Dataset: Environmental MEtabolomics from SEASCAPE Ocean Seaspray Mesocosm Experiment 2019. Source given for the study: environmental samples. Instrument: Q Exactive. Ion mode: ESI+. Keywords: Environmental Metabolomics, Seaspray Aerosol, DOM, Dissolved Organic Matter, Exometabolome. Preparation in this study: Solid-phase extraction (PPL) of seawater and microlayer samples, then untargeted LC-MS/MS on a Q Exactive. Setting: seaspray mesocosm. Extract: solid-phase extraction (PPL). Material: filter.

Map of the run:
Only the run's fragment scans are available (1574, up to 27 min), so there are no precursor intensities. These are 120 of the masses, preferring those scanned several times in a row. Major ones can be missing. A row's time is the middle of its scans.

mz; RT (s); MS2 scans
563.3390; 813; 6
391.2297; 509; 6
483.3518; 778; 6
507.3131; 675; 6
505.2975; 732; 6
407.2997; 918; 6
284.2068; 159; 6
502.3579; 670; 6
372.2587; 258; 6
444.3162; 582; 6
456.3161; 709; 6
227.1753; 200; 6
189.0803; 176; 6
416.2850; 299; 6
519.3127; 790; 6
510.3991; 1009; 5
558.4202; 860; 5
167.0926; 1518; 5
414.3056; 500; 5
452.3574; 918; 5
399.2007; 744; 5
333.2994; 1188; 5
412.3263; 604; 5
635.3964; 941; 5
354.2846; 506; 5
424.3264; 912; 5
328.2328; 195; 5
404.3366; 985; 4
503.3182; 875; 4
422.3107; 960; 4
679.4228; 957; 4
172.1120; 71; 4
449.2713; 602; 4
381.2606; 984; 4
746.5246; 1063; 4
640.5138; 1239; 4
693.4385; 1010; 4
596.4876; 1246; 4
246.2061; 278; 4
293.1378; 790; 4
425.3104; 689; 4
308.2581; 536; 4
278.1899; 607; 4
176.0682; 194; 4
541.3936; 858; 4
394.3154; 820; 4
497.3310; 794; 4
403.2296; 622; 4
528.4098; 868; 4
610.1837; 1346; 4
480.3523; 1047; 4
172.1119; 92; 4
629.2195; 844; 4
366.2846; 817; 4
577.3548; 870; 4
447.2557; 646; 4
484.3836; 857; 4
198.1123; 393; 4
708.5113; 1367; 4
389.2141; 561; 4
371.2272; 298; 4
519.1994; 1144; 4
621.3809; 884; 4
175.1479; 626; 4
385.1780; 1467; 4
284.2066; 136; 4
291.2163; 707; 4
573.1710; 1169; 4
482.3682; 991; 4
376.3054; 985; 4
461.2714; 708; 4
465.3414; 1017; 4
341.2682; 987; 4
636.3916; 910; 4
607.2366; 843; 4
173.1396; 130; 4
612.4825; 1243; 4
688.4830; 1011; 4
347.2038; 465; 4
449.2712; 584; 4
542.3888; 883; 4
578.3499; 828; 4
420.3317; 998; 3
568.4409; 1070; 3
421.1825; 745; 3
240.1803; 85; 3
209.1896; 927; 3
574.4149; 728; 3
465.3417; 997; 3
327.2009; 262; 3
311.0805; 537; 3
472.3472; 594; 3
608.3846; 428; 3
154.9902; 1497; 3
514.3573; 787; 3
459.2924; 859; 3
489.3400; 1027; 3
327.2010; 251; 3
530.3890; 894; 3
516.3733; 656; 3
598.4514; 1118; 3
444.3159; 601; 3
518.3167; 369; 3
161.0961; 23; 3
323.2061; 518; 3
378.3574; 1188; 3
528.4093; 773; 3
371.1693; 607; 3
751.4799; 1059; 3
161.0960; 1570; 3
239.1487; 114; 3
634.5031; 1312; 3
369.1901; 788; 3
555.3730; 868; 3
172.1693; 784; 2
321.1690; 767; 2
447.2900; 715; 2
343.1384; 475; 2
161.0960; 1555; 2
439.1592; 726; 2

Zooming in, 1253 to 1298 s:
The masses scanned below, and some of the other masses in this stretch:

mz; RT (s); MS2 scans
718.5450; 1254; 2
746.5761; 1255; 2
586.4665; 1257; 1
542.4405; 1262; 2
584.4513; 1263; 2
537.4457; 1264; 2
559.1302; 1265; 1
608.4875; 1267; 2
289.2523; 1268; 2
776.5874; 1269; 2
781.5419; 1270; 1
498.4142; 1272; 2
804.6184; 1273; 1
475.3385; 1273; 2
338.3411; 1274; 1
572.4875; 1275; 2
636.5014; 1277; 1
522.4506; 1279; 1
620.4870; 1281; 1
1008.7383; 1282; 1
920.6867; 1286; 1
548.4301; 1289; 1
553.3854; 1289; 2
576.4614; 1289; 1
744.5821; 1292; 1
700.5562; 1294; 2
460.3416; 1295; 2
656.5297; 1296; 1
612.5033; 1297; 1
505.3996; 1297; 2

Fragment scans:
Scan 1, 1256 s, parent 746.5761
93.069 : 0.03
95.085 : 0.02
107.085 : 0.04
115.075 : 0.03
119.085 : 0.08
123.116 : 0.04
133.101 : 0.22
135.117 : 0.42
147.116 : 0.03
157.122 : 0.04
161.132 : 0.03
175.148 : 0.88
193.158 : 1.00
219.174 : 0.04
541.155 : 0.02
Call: Ranked ion formulas (unconfirmed): C41H80NO10+ 0.86. Top candidate: [M+H]+ of C41H79NO10. If C41H80NO10+: fragments: 219.174 C15H23O+, 193.158 C13H21O+, 175.148 C13H19+, 135.117 C10H15+, 133.101 C10H13+, 119.085 C9H11+.

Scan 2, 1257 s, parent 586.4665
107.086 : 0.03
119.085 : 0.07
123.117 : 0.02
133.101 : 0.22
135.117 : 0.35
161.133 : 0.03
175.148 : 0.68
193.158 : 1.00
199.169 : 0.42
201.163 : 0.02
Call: Ion formula probably C33H64NO7+. Another ion of the same compound would help confirm this.
Assigned peaks: 199.169 C12H23O2+ | 193.158 C13H21O+ | 175.148 C13H19+ | 135.117 C10H15+ | 133.101 C10H13+ | 119.085 C9H11+

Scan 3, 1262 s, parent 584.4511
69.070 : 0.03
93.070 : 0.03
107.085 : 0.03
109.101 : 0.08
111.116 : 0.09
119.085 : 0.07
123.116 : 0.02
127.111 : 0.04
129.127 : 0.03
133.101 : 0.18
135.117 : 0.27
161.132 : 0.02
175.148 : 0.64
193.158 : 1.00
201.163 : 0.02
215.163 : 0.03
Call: The ion is best explained as C33H62NO7+.
Assigned peaks: 193.158 C13H21O+ | 175.148 C13H19+ | 135.117 C10H15+ | 133.101 C10H13+ | 119.085 C9H11+ | 111.116 C8H15+ | 109.101 C8H13+

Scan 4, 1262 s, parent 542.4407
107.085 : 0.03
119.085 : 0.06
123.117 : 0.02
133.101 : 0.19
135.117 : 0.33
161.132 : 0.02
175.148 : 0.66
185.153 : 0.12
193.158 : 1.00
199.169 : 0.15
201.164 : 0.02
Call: Level 4: C31H60NO6+.
Assigned peaks: 199.169 C12H23O2+ | 193.158 C13H21O+ | 185.153 C11H21O2+ | 175.148 C13H19+ | 135.117 C10H15+ | 133.101 C10H13+ | 119.085 C9H11+

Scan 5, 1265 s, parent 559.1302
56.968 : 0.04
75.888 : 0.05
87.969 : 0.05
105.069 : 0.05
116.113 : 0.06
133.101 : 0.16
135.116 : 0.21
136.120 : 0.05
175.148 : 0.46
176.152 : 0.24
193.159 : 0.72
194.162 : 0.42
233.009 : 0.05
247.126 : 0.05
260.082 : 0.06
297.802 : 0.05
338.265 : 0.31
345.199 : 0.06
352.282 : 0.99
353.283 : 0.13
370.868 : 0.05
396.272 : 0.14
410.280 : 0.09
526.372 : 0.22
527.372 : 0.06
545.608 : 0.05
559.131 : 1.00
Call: Low-mass fragments fit 135.116 C10H15+, 133.101 C10H13+.

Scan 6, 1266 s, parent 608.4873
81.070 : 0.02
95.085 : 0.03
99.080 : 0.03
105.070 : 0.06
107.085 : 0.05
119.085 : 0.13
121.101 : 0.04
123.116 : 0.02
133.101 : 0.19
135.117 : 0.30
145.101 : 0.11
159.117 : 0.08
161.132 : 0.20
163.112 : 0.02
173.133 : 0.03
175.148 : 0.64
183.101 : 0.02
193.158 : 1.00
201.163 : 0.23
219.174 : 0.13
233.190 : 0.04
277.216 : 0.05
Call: Formula only (level 4): C36H62O6, [M+NH4]+.
Assigned peaks: 277.216 C18H29O2+ | 219.174 C15H23O+ | 201.163 C15H21+ | 193.158 C13H21O+ | 175.148 C13H19+ | 161.132 C12H17+ | 159.117 C12H15+ | 145.101 C11H13+ | 135.117 C10H15+ | 133.101 C10H13+ | 121.101 C9H13+ | 119.085 C9H11+ | 107.085 C8H11+ | 105.070 C8H9+

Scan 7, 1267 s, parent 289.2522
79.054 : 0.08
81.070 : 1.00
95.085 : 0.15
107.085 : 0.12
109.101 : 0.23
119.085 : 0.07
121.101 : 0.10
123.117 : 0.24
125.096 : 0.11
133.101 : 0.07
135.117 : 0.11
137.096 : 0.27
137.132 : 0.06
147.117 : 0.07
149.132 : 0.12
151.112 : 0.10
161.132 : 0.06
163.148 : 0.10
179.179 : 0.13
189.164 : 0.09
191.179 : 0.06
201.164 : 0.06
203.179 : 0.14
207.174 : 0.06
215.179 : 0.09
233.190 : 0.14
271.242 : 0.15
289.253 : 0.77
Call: The ion is C20H33O+. Likely class: Prenol lipids.
Assigned peaks: 289.253 C20H33O+ precursor | 271.242 C20H31+ (loss of H2O) | 233.190 C16H25O+ (loss of C4H8) | 215.179 C16H23+ (loss of C4H10O) | 207.174 C14H23O+ (loss of C6H10) | 203.179 C15H23+ (loss of C5H10O) | 201.164 C15H21+ (loss of C5H12O) | 191.179 C14H23+ (loss of C6H10O) | 189.164 C14H21+ | 179.179 C13H23+ | 163.148 C12H19+ | 161.132 C12H17+ | 151.112 C10H15O+ | 149.132 C11H17+ | 147.117 C11H15+ | 137.132 C10H17+ | 137.096 C9H13O+ | 135.117 C10H15+ | 133.101 C10H13+ | 125.096 C8H13O+ | 123.117 C9H15+ | 121.101 C9H13+ | 119.085 C9H11+ | 109.101 C8H13+ | 107.085 C8H11+ | 95.085 C7H11+ | 81.070 C6H9+ | 79.054 C6H7+

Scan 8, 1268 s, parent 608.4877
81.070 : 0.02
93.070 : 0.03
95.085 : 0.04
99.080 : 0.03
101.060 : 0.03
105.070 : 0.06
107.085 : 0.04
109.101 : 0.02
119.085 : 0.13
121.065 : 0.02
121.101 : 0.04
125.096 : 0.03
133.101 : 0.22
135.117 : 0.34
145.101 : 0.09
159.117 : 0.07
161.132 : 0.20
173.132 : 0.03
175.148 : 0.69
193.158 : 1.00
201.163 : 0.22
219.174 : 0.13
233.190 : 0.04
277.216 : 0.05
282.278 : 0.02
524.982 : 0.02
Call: C36H66NO6+ fits the precursor's mass; [M+NH4]+ of C36H62O6. Structure not assigned.
Assigned peaks: 277.216 C18H29O2+ | 233.190 C16H25O+ | 219.174 C15H23O+ | 201.163 C15H21+ | 193.158 C13H21O+ | 175.148 C13H19+ | 161.132 C12H17+ | 159.117 C12H15+ | 145.101 C11H13+ | 135.117 C10H15+ | 133.101 C10H13+ | 119.085 C9H11+ | 107.085 C8H11+ | 105.070 C8H9+ | 95.085 C7H11+

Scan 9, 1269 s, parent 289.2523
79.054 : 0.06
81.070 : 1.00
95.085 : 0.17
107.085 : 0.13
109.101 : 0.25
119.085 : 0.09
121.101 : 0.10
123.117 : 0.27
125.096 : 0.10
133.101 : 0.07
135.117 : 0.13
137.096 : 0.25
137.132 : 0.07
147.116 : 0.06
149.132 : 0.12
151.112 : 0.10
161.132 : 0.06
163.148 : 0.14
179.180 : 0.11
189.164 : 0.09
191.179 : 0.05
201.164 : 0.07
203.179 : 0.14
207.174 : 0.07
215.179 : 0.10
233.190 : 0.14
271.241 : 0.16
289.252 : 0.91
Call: The ion is C20H33O+.
Assigned peaks: 289.252 C20H33O+ precursor | 271.241 C20H31+ (loss of H2O) | 233.190 C16H25O+ (loss of C4H8) | 215.179 C16H23+ (loss of C4H10O) | 207.174 C14H23O+ (loss of C6H10) | 203.179 C15H23+ (loss of C5H10O) | 201.164 C15H21+ (loss of C5H12O) | 191.179 C14H23+ (loss of C6H10O) | 189.164 C14H21+ | 179.180 C13H23+ | 163.148 C12H19+ | 161.132 C12H17+ | 151.112 C10H15O+ | 149.132 C11H17+ | 147.116 C11H15+ | 137.132 C10H17+ | 137.096 C9H13O+ | 135.117 C10H15+ | 133.101 C10H13+ | 125.096 C8H13O+ | 123.117 C9H15+ | 121.101 C9H13+ | 119.085 C9H11+ | 109.101 C8H13+ | 107.085 C8H11+ | 95.085 C7H11+ | 81.070 C6H9+ | 79.054 C6H7+

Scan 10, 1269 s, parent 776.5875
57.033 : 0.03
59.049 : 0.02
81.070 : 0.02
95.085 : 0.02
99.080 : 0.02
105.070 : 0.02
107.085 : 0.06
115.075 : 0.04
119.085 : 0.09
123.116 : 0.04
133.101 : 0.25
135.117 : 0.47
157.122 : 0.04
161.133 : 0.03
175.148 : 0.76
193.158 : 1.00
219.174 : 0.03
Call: Low-mass fragments fit 135.117 C10H15+, 133.101 C10H13+, 119.085 C9H11+, 107.085 C8H11+.

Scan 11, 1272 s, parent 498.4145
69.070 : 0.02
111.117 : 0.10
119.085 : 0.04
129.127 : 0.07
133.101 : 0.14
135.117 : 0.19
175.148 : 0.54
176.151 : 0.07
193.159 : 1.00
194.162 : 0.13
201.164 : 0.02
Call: Ion formula probably C29H56NO5+.
Assigned peaks: 193.159 C13H21O+ | 175.148 C13H19+ | 135.117 C10H15+ | 133.101 C10H13+ | 129.127 C8H17O+ | 119.085 C9H11+ | 111.117 C8H15+

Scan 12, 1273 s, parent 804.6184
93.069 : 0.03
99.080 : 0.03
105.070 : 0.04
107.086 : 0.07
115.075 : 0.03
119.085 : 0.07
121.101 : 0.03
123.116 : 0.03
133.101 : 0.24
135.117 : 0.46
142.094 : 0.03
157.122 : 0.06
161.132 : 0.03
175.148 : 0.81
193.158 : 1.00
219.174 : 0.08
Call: Ion formula probably C44H86NO11+.
Assigned peaks: 219.174 C15H23O+ | 193.158 C13H21O+ | 175.148 C13H19+ | 157.122 C9H17O2+ | 135.117 C10H15+ | 133.101 C10H13+ | 119.085 C9H11+ | 107.086 C8H11+

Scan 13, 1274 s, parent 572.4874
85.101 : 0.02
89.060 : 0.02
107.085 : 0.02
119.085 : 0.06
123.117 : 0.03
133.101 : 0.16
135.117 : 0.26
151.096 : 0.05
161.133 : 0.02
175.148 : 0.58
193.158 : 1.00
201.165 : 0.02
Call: Formula only (level 4): C33H62O6, [M+NH4]+.
Assigned peaks: 193.158 C13H21O+ | 175.148 C13H19+ | 151.096 C6H15O4+ | 135.117 C10H15+ | 133.101 C10H13+ | 119.085 C9H11+

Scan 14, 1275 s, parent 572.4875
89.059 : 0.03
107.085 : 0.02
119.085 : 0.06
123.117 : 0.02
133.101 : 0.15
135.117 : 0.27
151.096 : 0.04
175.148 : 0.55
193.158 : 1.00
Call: C33H66NO6+ fits the precursor's mass; [M+NH4]+ of C33H62O6. Structure not assigned.
Assigned peaks: 193.158 C13H21O+ | 175.148 C13H19+ | 135.117 C10H15+ | 133.101 C10H13+ | 119.085 C9H11+

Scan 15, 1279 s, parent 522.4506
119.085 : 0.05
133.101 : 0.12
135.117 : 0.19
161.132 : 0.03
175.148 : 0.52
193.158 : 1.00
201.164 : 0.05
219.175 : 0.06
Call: Ion formula probably C32H60NO4+.
Assigned peaks: 219.175 C15H23O+ | 201.164 C15H21+ | 193.158 C13H21O+ | 175.148 C13H19+ | 135.117 C10H15+ | 133.101 C10H13+ | 119.085 C9H11+

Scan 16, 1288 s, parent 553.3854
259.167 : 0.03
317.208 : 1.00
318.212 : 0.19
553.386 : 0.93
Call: The ion is C33H54NaO5+. Another ion of the same compound would help confirm this.
Assigned peaks: 553.386 C33H54NaO5+ precursor | 317.208 C18H30NaO3+

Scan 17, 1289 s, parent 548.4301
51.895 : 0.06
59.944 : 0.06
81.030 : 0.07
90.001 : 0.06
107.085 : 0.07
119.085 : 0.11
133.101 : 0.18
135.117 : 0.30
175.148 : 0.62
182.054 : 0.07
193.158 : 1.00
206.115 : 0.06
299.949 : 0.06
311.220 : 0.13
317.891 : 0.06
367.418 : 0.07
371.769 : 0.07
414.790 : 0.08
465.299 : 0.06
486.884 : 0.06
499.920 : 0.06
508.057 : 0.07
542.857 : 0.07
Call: The ion is C33H58NO5+.
Assigned peaks: 193.158 C13H21O+ | 175.148 C13H19+ | 135.117 C10H15+ | 133.101 C10H13+ | 119.085 C9H11+ | 107.085 C8H11+

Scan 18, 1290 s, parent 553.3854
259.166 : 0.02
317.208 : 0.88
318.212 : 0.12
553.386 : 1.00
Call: The ion is C33H54NaO5+. Another ion of the same compound would help confirm this.
Assigned peaks: 553.386 C33H54NaO5+ precursor | 317.208 C18H30NaO3+

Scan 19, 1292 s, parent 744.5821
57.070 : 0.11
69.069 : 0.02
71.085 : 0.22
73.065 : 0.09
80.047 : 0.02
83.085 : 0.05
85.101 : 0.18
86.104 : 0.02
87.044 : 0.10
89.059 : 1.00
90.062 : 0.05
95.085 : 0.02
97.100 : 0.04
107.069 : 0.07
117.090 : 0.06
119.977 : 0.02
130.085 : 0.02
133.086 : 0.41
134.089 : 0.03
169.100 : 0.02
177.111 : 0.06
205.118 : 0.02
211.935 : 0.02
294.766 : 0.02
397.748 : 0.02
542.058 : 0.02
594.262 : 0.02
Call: Likely formula C38H78O12 ([M+NH4]+, ion C38H82NO12+). Likely class: Organooxygen compounds.
Assigned peaks: 177.111 C8H17O4+ | 133.086 C6H13O3+ | 117.090 C6H13O2+ | 107.069 C4H11O3+ | 97.100 C7H13+ | 89.059 C4H9O2+ | 87.044 C4H7O2+ | 85.101 C6H13+ | 83.085 C6H11+ | 73.065 C4H9O+ | 71.085 C5H11+ | 57.070 C4H9+
Ranked candidates for C38H78O12 [M+NH4]+: 0.44 CCCCCCCCCCCCCCCCOCCOCCOCCOCCOCCOCCOCCOCCOCCOCCOCCO | 0.56 not listed

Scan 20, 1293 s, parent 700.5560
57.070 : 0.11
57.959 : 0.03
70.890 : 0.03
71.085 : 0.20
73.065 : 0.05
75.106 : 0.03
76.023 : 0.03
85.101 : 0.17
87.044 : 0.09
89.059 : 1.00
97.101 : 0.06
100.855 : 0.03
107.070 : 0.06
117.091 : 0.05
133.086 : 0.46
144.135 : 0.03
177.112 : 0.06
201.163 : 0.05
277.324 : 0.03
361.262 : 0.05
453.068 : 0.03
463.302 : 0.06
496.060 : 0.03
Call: Likely formula C36H74O11 ([M+NH4]+, ion C36H78NO11+). Likely class: Organooxygen compounds.
Assigned peaks: 201.163 C15H21+ | 177.112 C8H17O4+ | 133.086 C6H13O3+ | 117.091 C6H13O2+ | 107.070 C4H11O3+ | 97.101 C7H13+ | 89.059 C4H9O2+ | 87.044 C4H7O2+ | 85.101 C6H13+ | 73.065 C4H9O+ | 71.085 C5H11+ | 57.070 C4H9+
Ranked candidates for C36H74O11 [M+NH4]+: 0.51 CCCCCCCCCCCCCCCCOCCOCCOCCOCCOCCOCCOCCOCCOCCOCCO | 0.49 not listed

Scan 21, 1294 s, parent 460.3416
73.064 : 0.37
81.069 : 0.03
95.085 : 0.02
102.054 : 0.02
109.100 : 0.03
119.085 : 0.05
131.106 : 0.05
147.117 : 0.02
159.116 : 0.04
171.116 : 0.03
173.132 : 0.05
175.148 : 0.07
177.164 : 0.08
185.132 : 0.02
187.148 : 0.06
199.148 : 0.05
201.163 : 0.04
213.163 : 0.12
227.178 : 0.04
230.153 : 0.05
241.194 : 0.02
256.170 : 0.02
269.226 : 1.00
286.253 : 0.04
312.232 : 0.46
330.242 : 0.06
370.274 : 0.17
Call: The ion is C28H46NO4+. Likely class: Prenol lipids.
Assigned peaks: 370.274 C24H36NO2+ (loss of C4H10O2) | 330.242 C21H32NO2+ | 312.232 C21H30NO+ | 286.253 C20H32N+ | 269.226 C20H29+ | 230.153 C15H20NO+ | 227.178 C17H23+ | 213.163 C16H21+ | 201.163 C15H21+ | 199.148 C15H19+ | 187.148 C14H19+ | 177.164 C13H21+ | 175.148 C13H19+ | 173.132 C13H17+ | 131.106 C7H15O2+ | 119.085 C9H11+ | 73.064 C4H9O+

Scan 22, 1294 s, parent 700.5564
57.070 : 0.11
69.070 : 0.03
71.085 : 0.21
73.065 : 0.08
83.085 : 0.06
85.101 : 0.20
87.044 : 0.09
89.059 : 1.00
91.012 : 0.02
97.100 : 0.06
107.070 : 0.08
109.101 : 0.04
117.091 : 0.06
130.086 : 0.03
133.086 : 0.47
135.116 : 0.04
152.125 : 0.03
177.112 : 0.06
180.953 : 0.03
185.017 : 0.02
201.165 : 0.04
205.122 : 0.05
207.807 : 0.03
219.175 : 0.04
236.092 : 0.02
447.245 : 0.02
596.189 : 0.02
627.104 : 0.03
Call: Likely formula C36H74O11 ([M+NH4]+, ion C36H78NO11+). Likely class: Organooxygen compounds.
Assigned peaks: 219.175 C15H23O+ | 205.122 C13H17O2+ | 177.112 C8H17O4+ | 135.116 C10H15+ | 133.086 C6H13O3+ | 117.091 C6H13O2+ | 107.070 C4H11O3+ | 97.100 C7H13+ | 89.059 C4H9O2+ | 87.044 C4H7O2+ | 85.101 C6H13+ | 83.085 C6H11+ | 73.065 C4H9O+ | 71.085 C5H11+ | 57.070 C4H9+
Ranked candidates for C36H74O11 [M+NH4]+: 0.51 CCCCCCCCCCCCCCCCOCCOCCOCCOCCOCCOCCOCCOCCOCCOCCO | 0.49 not listed

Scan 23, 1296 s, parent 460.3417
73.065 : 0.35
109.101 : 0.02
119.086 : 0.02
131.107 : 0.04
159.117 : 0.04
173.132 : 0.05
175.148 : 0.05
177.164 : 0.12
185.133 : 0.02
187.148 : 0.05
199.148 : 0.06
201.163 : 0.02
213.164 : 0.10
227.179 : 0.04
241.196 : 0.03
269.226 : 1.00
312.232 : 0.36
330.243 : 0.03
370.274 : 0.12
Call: The ion is C28H46NO4+. Likely class: Prenol lipids.
Assigned peaks: 370.274 C24H36NO2+ (loss of C4H10O2) | 312.232 C21H30NO+ | 269.226 C20H29+ | 213.164 C16H21+ | 199.148 C15H19+ | 187.148 C14H19+ | 177.164 C13H21+ | 175.148 C13H19+ | 173.132 C13H17+ | 131.107 C7H15O2+ | 73.065 C4H9O+

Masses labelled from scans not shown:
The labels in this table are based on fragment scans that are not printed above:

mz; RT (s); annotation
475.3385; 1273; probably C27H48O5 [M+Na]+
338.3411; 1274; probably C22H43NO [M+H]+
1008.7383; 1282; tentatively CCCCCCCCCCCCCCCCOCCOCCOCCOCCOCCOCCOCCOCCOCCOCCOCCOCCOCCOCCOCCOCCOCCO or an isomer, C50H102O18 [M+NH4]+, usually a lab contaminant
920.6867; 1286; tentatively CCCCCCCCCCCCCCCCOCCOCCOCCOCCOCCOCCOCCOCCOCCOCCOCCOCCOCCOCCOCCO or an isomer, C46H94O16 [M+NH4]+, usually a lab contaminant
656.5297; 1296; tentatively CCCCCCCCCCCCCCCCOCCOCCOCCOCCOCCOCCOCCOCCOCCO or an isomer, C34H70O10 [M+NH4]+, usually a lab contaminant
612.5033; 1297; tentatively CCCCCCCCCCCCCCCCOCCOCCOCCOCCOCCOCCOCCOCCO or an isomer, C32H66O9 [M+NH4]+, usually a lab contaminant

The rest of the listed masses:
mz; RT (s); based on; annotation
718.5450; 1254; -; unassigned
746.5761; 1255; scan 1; unassigned
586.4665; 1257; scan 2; tentatively C33H64NO7+
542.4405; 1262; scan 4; C31H60NO6+
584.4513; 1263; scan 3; C33H62NO7+
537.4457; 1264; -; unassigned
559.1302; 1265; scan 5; unassigned
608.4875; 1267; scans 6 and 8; probably C36H62O6 [M+NH4]+
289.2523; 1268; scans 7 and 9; C20H33O+
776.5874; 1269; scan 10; unassigned
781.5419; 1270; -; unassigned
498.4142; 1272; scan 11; tentatively C29H56NO5+
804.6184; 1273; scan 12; tentatively C44H86NO11+
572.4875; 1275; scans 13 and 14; probably C33H62O6 [M+NH4]+
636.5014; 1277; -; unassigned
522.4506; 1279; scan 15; tentatively C32H60NO4+
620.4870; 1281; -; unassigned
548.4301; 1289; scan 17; C33H58NO5+
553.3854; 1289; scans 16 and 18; probably C33H54NaO5+
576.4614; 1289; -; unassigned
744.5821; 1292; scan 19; probably C38H78O12 [M+NH4]+
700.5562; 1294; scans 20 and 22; probably C36H74O11 [M+NH4]+
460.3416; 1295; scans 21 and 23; C28H46NO4+
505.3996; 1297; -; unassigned